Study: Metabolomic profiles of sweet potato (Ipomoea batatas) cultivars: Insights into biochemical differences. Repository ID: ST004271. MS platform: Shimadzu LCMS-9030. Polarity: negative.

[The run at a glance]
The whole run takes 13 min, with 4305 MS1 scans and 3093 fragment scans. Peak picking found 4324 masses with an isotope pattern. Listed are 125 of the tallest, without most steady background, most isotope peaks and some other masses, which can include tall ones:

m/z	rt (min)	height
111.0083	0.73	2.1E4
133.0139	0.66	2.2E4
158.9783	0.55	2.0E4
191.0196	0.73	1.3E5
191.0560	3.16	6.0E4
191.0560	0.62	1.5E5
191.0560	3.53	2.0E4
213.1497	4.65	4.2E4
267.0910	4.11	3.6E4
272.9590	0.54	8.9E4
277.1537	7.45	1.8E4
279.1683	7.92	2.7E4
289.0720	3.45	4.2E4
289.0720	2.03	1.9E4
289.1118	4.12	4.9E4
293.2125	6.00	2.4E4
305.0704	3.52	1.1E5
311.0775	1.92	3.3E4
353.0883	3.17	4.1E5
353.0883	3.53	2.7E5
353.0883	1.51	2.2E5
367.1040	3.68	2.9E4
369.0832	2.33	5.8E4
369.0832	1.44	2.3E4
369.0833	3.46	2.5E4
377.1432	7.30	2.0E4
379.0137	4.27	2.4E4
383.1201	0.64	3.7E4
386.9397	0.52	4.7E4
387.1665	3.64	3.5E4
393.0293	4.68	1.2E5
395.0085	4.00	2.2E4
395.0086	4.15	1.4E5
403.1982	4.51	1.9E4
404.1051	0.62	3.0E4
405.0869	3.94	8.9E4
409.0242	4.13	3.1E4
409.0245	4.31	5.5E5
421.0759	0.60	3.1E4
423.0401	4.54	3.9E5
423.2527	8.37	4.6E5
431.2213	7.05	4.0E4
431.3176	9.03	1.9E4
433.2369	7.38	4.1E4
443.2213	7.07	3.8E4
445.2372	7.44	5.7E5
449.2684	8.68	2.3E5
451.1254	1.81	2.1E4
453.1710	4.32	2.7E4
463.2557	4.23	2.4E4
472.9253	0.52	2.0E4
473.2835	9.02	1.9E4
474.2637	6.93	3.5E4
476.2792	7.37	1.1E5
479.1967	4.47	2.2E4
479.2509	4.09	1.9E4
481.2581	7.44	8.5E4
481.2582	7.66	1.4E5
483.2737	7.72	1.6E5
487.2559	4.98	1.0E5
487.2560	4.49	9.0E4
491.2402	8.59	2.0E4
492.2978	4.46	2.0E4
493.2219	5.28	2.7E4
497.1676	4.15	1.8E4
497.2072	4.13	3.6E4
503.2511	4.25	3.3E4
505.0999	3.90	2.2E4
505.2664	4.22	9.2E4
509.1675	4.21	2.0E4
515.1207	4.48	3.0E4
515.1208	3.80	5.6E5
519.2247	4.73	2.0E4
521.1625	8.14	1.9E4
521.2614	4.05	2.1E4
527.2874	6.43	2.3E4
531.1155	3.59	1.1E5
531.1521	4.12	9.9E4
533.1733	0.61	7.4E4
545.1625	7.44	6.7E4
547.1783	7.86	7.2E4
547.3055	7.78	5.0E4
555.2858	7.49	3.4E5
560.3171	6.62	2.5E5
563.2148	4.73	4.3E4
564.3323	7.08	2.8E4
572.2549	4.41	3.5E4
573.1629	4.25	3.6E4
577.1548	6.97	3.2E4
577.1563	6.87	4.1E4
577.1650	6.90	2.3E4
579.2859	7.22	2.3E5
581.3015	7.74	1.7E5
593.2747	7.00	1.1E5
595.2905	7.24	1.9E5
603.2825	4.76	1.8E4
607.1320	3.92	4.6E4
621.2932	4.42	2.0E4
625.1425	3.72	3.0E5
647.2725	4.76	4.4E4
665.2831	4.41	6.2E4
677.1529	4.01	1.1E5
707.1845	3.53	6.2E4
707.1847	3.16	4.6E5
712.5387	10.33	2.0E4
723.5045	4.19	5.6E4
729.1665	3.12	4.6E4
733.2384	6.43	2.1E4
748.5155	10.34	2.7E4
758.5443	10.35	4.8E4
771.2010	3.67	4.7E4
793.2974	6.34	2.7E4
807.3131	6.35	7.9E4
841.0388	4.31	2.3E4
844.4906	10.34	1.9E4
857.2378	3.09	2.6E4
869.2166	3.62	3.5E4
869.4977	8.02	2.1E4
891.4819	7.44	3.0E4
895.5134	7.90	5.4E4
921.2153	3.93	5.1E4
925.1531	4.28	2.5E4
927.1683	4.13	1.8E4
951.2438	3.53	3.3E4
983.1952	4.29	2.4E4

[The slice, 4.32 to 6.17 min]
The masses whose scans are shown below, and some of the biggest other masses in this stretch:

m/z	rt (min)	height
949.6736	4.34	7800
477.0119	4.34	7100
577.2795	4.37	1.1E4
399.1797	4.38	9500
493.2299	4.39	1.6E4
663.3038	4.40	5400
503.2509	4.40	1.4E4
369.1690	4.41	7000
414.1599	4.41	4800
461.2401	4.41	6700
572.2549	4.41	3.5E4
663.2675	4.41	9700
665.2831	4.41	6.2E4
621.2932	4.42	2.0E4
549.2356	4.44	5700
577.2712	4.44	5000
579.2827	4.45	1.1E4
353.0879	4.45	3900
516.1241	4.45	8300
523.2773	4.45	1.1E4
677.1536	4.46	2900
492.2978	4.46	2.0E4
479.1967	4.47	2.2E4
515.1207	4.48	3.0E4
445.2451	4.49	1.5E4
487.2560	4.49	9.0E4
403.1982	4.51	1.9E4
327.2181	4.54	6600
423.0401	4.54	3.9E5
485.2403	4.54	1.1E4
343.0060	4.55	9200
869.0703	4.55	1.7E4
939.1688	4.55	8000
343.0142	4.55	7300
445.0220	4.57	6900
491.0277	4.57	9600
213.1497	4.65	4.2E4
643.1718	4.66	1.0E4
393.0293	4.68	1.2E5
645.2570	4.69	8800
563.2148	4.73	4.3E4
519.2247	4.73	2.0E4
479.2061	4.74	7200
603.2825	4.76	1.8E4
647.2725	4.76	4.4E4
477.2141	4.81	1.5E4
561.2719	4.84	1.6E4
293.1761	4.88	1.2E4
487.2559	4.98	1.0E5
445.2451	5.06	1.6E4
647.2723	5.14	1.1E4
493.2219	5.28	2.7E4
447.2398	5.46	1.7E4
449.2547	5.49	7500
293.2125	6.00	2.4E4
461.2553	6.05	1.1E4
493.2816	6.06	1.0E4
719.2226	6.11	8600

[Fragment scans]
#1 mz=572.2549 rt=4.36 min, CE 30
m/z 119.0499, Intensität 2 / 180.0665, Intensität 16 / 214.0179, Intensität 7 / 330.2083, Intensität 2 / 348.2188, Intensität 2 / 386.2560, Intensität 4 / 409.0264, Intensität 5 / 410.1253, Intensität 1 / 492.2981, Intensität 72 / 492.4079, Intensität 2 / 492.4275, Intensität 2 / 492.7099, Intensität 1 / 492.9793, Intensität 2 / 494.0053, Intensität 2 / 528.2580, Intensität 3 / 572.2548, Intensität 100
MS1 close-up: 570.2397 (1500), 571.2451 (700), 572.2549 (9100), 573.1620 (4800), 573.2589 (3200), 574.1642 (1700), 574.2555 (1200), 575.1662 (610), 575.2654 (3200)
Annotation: Likely formula C27H43NO10S ([M-H]-, ion C27H42NO10S-).

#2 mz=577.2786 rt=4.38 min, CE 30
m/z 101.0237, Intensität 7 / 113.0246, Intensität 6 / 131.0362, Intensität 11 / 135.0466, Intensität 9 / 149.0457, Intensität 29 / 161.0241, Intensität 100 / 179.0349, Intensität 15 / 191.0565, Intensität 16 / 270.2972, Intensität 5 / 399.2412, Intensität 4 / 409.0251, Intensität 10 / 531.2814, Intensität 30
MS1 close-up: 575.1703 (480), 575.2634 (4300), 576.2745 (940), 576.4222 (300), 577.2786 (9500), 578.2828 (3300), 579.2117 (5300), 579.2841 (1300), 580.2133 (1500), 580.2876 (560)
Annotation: Low-mass fragments fit 113.0246 C5H5O3-, 101.0237 C4H5O3-.

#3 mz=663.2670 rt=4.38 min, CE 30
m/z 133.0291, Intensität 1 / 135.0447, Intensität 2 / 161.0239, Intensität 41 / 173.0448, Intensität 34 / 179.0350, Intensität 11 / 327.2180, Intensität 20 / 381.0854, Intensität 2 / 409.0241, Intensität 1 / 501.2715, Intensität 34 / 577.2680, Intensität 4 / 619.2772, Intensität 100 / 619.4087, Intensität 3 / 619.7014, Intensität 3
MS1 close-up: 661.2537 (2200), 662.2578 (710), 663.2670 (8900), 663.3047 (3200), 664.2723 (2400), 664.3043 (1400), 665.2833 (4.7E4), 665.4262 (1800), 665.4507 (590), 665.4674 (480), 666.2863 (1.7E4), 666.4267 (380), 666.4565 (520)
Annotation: Tentative composition C33H43O14-. Estimated probability 0.80.
Assigned peaks: 161.0239 C9H5O3-; 173.0448 C7H9O5-; 179.0350 C9H7O4-; 327.2180 C18H31O5-; 619.2772 C32H43O12- (loss of CO2)

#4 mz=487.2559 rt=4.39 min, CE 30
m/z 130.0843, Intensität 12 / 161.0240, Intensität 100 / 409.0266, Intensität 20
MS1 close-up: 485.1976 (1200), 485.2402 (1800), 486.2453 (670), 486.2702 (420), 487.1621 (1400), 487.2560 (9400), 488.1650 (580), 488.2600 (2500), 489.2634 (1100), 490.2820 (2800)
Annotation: Tentative composition C24H39O10-. Another ion of the same compound would help confirm this. Estimated probability 0.67.
Assigned peaks: 161.0240 C9H5O3-

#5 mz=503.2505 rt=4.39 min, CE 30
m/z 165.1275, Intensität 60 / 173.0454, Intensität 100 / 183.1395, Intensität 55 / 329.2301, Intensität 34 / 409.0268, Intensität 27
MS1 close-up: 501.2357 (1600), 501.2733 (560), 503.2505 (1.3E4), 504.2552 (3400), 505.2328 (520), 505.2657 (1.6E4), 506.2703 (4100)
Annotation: Tentative composition C24H39O11-. Estimated probability 0.72.
Assigned peaks: 165.1275 C11H17O-; 173.0454 C7H9O5-; 183.1395 C11H19O2-

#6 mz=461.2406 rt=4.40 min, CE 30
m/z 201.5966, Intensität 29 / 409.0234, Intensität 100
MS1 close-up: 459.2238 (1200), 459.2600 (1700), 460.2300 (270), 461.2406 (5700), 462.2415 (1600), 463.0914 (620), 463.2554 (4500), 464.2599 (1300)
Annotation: Tentative composition C22H37O10-. This scan alone may not settle the call. Much of the strong signal is not assigned to this ion.

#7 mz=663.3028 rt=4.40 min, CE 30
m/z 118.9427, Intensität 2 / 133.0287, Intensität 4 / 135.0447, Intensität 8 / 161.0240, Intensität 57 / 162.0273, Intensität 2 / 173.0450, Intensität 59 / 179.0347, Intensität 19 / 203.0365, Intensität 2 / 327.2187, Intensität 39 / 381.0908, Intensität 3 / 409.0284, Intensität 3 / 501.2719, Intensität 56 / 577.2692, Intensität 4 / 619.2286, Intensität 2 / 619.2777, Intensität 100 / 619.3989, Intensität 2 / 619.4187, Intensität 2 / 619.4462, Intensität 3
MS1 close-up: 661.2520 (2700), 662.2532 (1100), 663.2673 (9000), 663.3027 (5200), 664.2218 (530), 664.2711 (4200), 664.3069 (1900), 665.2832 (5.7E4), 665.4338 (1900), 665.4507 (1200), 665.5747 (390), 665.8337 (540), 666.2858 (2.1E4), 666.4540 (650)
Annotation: Likely formula C34H48O13 ([M-H]-, ion C34H47O13-). The spectrum may be mixed.

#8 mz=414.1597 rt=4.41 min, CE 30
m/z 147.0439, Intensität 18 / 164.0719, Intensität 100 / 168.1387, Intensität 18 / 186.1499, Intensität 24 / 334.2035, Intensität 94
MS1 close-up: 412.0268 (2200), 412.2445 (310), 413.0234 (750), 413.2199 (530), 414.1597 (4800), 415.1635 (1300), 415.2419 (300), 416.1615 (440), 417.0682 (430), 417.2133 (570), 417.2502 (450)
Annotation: Tentative composition C19H28NO7S-. Estimated probability 0.89. Likely class: Carboxylic acids and derivatives.
Assigned peaks: 147.0439 C9H7O2-; 164.0719 C9H10NO2-; 168.1387 C10H18NO-; 186.1499 C10H20NO2-

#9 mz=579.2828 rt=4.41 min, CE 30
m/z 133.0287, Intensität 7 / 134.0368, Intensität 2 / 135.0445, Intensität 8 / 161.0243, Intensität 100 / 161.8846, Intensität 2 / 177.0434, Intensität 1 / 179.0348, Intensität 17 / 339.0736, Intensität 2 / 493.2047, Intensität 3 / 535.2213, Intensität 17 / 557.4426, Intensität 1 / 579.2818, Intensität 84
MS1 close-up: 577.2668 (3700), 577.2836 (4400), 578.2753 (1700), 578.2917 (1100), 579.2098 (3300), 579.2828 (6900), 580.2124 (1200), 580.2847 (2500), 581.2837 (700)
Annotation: [M-H]- of C30H44O11; a weak lead is CC(C)C1(O)CCC2(C)C(OC3OC(COC(=O)C=Cc4ccc(O)c(O)c4)C(O)C(O)C3O)CCC(C)(O)C2C1 or something close to it. Estimated probability 0.51. Likely class: Prenol lipids.
Assigned peaks: 133.0287 C8H5O2-; 135.0445 C8H7O2-; 161.0243 C9H5O3-; 179.0348 C9H7O4-; 579.2818 C30H43O11- (precursor)
Candidates for C30H44O11 [M-H]-, with the chance of each: CC(C)C1(O)CCC2(C)C(OC3OC(COC(=O)C=Cc4ccc(O)c(O)c4)C(O)C(O)C3O)CCC(C)(O)C2C1 32%; CC(C)C1CCC2(C)C(O)CCC(C)(O)C2C1OC1OC(COC(=O)C=Cc2ccc(O)c(O)c2)C(O)C(O)C1O (in silico) 4%; other 64%

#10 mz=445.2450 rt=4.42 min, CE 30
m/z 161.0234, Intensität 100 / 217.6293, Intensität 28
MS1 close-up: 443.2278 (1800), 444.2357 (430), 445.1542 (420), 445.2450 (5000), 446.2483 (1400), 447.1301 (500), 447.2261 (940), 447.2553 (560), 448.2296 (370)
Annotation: Tentative composition C22H37O9-. Another ion of the same compound would help confirm this. Estimated probability 0.62.
Assigned peaks: 161.0234 C9H5O3-

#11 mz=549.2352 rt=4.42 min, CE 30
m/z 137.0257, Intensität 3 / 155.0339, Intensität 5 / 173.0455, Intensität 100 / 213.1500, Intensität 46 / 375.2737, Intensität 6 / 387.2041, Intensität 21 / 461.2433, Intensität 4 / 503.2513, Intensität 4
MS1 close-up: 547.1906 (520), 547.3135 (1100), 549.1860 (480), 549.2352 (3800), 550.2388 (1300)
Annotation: Likely formula C28H38O11 ([M-H]-, ion C28H37O11-). Estimated probability 0.71.
Assigned peaks: 155.0339 C7H7O4-; 173.0455 C7H9O5-; 213.1500 C12H21O3-

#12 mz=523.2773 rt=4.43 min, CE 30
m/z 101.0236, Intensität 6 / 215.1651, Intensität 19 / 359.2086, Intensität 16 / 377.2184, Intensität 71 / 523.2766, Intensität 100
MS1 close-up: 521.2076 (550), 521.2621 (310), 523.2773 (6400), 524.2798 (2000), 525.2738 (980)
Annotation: Likely formula C24H44O12 ([M-H]-, ion C24H43O12-). Estimated probability 0.98.
Assigned peaks: 101.0236 C4H5O3-; 215.1651 C12H23O3-; 377.2184 C18H33O8-; 523.2766 C24H43O12- (precursor)

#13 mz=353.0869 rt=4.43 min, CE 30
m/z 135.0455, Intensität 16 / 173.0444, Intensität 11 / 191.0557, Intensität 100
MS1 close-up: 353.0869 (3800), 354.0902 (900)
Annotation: Chlorogenic Acid, O=C(C=Cc1ccc(O)c(O)c1)OC1CC(O)(C(=O)O)CC(O)C1O or a close isomer (C16H18O9, [M-H]-). Estimated probability 0.97. Likely class: Organooxygen compounds.
Assigned peaks: 135.0455 C8H7O2-; 173.0444 C7H9O5-; 191.0557 C7H11O6-
Candidates for C16H18O9 [M-H]-, with the chance of each: Chlorogenic Acid, O=C(C=Cc1ccc(O)c(O)c1)OC1CC(O)(C(=O)O)CC(O)C1O 44%; other 56%

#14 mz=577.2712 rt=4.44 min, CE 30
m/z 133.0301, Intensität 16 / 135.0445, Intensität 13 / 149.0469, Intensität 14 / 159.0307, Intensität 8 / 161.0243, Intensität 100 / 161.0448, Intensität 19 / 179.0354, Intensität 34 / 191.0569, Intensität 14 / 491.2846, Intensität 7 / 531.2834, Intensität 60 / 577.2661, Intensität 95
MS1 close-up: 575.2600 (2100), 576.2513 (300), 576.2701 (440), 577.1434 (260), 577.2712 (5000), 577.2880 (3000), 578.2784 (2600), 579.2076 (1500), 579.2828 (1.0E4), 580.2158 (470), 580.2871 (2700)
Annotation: Low-mass fragments fit 149.0469 C6H5N4O-. Tentative formulas, best first: C28H41N4O7S-, score 0.09.

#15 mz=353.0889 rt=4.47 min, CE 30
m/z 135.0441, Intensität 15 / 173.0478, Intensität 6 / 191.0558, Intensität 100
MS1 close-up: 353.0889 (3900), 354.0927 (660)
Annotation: Chlorogenic Acid, O=C(C=Cc1ccc(O)c(O)c1)OC1CC(O)(C(=O)O)CC(O)C1O or a close isomer (C16H18O9, [M-H]-). Estimated probability 0.97. Likely class: Organooxygen compounds.
Assigned peaks: 135.0441 C8H7O2-; 191.0558 C7H11O6-
Candidates for C16H18O9 [M-H]-, with the chance of each: Chlorogenic Acid, O=C(C=Cc1ccc(O)c(O)c1)OC1CC(O)(C(=O)O)CC(O)C1O 44%; other 56%

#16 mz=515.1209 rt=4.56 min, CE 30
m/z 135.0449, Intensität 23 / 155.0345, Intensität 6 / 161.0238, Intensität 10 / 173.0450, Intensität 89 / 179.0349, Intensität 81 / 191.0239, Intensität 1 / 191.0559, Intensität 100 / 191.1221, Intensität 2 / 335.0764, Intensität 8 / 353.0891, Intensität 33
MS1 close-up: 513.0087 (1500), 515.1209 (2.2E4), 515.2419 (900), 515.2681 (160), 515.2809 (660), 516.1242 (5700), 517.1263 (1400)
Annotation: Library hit: 3,4-di-O-caffeoylquinic acid; C25H24O12; [M-H]-; O=C(C=Cc1ccc(O)c(O)c1)OC1CC(O)(C(=O)O)CC(O)C1OC(=O)C=Cc1ccc(O)c(O)c1. The isomer Isochlorogenic acid A (O=C(C=Cc1ccc(O)c(O)c1)OC1CC(O)(C(=O)O)CC(OC(=O)C=Cc2ccc(O)c(O)c2)C1O) fits about as well.
Assigned peaks: 135.0449 C8H7O2-; 155.0345 C7H7O4-; 161.0238 C9H5O3-; 173.0450 C7H9O5-; 179.0349 C9H7O4-; 191.0559 C7H11O6-; 335.0764 C16H15O8-

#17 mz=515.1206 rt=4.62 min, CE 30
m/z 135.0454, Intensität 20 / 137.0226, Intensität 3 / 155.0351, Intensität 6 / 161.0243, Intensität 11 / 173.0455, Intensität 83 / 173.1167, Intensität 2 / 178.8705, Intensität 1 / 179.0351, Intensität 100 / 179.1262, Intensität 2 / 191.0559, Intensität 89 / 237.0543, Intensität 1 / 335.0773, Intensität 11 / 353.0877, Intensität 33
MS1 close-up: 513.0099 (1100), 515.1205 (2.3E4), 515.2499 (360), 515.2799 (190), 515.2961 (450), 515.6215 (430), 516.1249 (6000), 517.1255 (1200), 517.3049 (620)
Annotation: Isochlorogenic acid A, O=C(C=Cc1ccc(O)c(O)c1)OC1CC(O)(C(=O)O)CC(OC(=O)C=Cc2ccc(O)c(O)c2)C1O or a close isomer (C25H24O12, [M-H]-). Estimated probability 0.95. Likely class: Organooxygen compounds.
Assigned peaks: 135.0454 C8H7O2-; 155.0351 C7H7O4-; 161.0243 C9H5O3-; 173.0455 C7H9O5-; 179.0351 C9H7O4-; 191.0559 C7H11O6-; 335.0773 C16H15O8-; 353.0877 C16H17O9-

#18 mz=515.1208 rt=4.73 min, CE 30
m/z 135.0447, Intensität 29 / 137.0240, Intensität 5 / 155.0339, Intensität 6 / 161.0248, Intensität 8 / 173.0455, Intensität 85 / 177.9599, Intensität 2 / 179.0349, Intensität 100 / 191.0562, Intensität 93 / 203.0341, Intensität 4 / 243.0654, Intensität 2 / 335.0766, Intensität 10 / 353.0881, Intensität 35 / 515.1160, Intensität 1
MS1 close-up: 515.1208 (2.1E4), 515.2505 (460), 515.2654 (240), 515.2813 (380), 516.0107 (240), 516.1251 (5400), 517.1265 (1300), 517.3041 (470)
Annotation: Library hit: 3,4-di-O-caffeoylquinic acid; C25H24O12; [M-H]-; O=C(C=Cc1ccc(O)c(O)c1)OC1CC(O)(C(=O)O)CC(O)C1OC(=O)C=Cc1ccc(O)c(O)c1. Regioisomers cannot be ruled out by MS2.
Assigned peaks: 135.0447 C8H7O2- (*C=Cc1ccc(O)c(O)c1); 137.0240 C7H5O3-; 155.0339 C7H7O4-; 161.0248 C9H5O3- (*C(=O)C=Cc1ccc(O)c(O)c1); 173.0455 C7H9O5-; 179.0349 C9H7O4- caffeate; 191.0562 C7H11O6- quinate; 203.0341 C11H7O4-; 335.0766 C16H15O8-; 353.0881 C16H17O9-; 515.1160 C25H23O12- (precursor)

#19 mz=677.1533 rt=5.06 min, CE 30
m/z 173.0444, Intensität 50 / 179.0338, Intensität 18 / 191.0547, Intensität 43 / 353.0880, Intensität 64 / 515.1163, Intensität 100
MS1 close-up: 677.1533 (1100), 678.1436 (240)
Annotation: Neutral formula C34H30O15 ([M-H]-); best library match 3,4,5-tricaffeoylquinic acid, SMILES O=C(C=Cc1ccc(O)c(O)c1)OC1CC(O)(C(=O)O)CC(OC(=O)C=Cc2ccc(O)c(O)c2)C1OC(=O)C=Cc1ccc(O)c(O)c1.
Assigned peaks: 173.0444 C7H9O5-; 179.0338 C9H7O4- caffeate; 353.0880 C16H17O9-

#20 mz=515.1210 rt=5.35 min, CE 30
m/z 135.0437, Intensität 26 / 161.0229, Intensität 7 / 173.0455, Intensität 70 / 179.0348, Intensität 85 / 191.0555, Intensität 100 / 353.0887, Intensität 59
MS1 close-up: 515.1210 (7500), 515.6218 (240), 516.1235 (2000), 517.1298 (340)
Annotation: Likely 3,4-di-O-caffeoylquinic acid, O=C(C=Cc1ccc(O)c(O)c1)OC1CC(O)(C(=O)O)CC(O)C1OC(=O)C=Cc1ccc(O)c(O)c1 (C25H24O12, [M-H]-). Estimated probability 0.70.
Assigned peaks: 173.0455 C7H9O5-; 179.0348 C9H7O4- caffeate; 191.0555 C7H11O6- quinate
Candidates for C25H24O12 [M-H]-, with the chance of each: 3,4-di-O-caffeoylquinic acid, O=C(C=Cc1ccc(O)c(O)c1)OC1CC(O)(C(=O)O)CC(O)C1OC(=O)C=Cc1ccc(O)c(O)c1 70%; Isochlorogenic acid A, O=C(C=Cc1ccc(O)c(O)c1)OC1CC(O)(C(=O)O)CC(OC(=O)C=Cc2ccc(O)c(O)c2)C1O 5%; other 25%

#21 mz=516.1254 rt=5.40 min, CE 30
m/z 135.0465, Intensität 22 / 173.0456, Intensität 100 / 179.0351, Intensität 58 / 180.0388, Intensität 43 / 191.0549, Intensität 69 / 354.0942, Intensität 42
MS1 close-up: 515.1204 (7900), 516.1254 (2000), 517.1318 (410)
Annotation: Likely 3,4-di-O-caffeoylquinic acid, O=C(C=Cc1ccc(O)c(O)c1)OC1CC(O)(C(=O)O)CC(O)C1OC(=O)C=Cc1ccc(O)c(O)c1 (C25H24O12, [M-H]-). The selected precursor is its M+1 isotope peak. Estimated probability 0.72.

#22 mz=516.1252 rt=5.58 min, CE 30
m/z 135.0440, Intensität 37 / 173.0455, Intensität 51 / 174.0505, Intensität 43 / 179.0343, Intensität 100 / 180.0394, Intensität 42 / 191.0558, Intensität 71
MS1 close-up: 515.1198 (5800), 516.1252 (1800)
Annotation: [M-H]- of C25H24O12; best candidate, uncertain: 3,4-di-O-caffeoylquinic acid, O=C(C=Cc1ccc(O)c(O)c1)OC1CC(O)(C(=O)O)CC(O)C1OC(=O)C=Cc1ccc(O)c(O)c1. The selected precursor is its M+1 isotope peak. Estimated probability 0.65.

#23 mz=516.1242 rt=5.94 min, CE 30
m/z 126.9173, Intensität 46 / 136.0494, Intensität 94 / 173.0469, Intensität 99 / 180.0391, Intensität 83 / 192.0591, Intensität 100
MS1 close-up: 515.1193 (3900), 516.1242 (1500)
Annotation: Tentative composition C25H23O12-. The selected precursor is its M+1 isotope peak.

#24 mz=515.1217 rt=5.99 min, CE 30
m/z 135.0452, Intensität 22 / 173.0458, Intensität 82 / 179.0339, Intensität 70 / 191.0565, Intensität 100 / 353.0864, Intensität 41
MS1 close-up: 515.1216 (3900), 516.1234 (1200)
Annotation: Likely 3,4-di-O-caffeoylquinic acid, O=C(C=Cc1ccc(O)c(O)c1)OC1CC(O)(C(=O)O)CC(O)C1OC(=O)C=Cc1ccc(O)c(O)c1 (C25H24O12, [M-H]-). Estimated probability 0.70. Likely class: Organooxygen compounds.
Assigned peaks: 135.0452 C8H7O2- (*C=Cc1ccc(O)c(O)c1); 173.0458 C7H9O5-; 179.0339 C9H7O4- caffeate; 191.0565 C7H11O6- quinate; 353.0864 C16H17O9-
Candidates for C25H24O12 [M-H]-, with the chance of each: 3,4-di-O-caffeoylquinic acid, O=C(C=Cc1ccc(O)c(O)c1)OC1CC(O)(C(=O)O)CC(O)C1OC(=O)C=Cc1ccc(O)c(O)c1 70%; Isochlorogenic acid A, O=C(C=Cc1ccc(O)c(O)c1)OC1CC(O)(C(=O)O)CC(OC(=O)C=Cc2ccc(O)c(O)c2)C1O 5%; other 25%

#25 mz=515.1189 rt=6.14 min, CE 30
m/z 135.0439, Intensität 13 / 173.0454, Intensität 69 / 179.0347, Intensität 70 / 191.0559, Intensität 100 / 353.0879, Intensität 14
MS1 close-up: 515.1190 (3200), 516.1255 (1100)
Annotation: Likely 3,4-di-O-caffeoylquinic acid, O=C(C=Cc1ccc(O)c(O)c1)OC1CC(O)(C(=O)O)CC(O)C1OC(=O)C=Cc1ccc(O)c(O)c1 (C25H24O12, [M-H]-). Estimated probability 0.70. Likely class: Organooxygen compounds.
Assigned peaks: 135.0439 C8H7O2- (*C=Cc1ccc(O)c(O)c1); 173.0454 C7H9O5-; 179.0347 C9H7O4- caffeate; 191.0559 C7H11O6- quinate; 353.0879 C16H17O9-
Candidates for C25H24O12 [M-H]-, with the chance of each: 3,4-di-O-caffeoylquinic acid, O=C(C=Cc1ccc(O)c(O)c1)OC1CC(O)(C(=O)O)CC(O)C1OC(=O)C=Cc1ccc(O)c(O)c1 70%; Isochlorogenic acid A, O=C(C=Cc1ccc(O)c(O)c1)OC1CC(O)(C(=O)O)CC(OC(=O)C=Cc2ccc(O)c(O)c2)C1O 5%; other 25%

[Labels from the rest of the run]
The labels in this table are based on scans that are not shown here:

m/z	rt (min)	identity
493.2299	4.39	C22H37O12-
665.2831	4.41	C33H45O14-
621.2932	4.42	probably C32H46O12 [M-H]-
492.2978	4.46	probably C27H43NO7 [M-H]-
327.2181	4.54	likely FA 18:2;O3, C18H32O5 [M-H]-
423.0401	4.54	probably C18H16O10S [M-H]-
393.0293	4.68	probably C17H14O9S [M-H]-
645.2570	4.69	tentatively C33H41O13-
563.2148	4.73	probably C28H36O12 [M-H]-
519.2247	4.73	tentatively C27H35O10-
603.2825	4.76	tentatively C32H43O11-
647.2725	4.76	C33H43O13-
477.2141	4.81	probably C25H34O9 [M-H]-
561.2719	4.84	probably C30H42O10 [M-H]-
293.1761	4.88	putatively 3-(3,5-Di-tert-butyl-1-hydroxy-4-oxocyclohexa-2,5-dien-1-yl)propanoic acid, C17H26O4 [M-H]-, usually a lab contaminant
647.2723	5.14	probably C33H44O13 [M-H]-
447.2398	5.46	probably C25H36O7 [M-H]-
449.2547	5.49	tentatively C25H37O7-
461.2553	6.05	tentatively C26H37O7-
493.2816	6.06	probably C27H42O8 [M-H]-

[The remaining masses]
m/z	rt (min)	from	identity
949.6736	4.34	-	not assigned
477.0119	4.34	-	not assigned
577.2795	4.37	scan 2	not assigned
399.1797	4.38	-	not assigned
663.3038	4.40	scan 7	probably C34H48O13 [M-H]- (the spectrum may be mixed)
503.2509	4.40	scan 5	tentatively C24H39O11-
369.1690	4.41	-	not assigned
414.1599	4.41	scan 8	tentatively C19H28NO7S-
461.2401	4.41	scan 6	tentatively C22H37O10- (the spectrum may be mixed)
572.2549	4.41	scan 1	probably C27H43NO10S [M-H]-
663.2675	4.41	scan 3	tentatively C33H43O14-
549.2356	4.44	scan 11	probably C28H38O11 [M-H]-
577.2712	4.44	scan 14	not assigned
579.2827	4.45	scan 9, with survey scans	probably an isotope peak of 577.2795, and not the ion that its scan alone suggests
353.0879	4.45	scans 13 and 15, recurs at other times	Chlorogenic Acid or an isomer, C16H18O9 [M-H]- (perhaps background, or a peak's tail)
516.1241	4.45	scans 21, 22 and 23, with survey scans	probably an isotope peak of 515.1207
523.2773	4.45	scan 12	probably C24H44O12 [M-H]-
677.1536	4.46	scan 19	putatively 3,4,5-tricaffeoylquinic acid, C34H30O15 [M-H]-
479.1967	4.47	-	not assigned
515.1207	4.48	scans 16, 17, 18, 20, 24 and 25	putatively 3,4-di-O-caffeoylquinic acid or an isomer, C25H24O12 [M-H]-
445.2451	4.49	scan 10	tentatively C22H37O9-
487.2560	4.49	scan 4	tentatively C24H39O10-
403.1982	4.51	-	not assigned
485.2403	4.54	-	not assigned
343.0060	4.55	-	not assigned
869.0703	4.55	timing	probably [2M+Na-2H]- of the molecule that gives 423.0401 (C18H16O10S)
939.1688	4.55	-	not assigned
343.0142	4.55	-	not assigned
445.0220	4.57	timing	probably [M+Na-2H]- of the molecule that gives 423.0401 (C18H16O10S)
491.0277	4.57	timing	probably [M-H+HCOONa]- of the molecule that gives 423.0401 (C18H16O10S)
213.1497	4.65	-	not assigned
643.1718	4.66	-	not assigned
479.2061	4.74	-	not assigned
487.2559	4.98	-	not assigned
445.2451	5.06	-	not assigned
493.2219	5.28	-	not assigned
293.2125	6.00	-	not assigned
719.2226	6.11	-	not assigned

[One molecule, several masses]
- At 4.54 min, 4 masses probably come from one molecule, C18H16O10S: 423.0401 [M-H]-, 445.0220 [M+Na-2H]-, 491.0277 [M-H+HCOONa]- and 869.0703 [2M+Na-2H]-.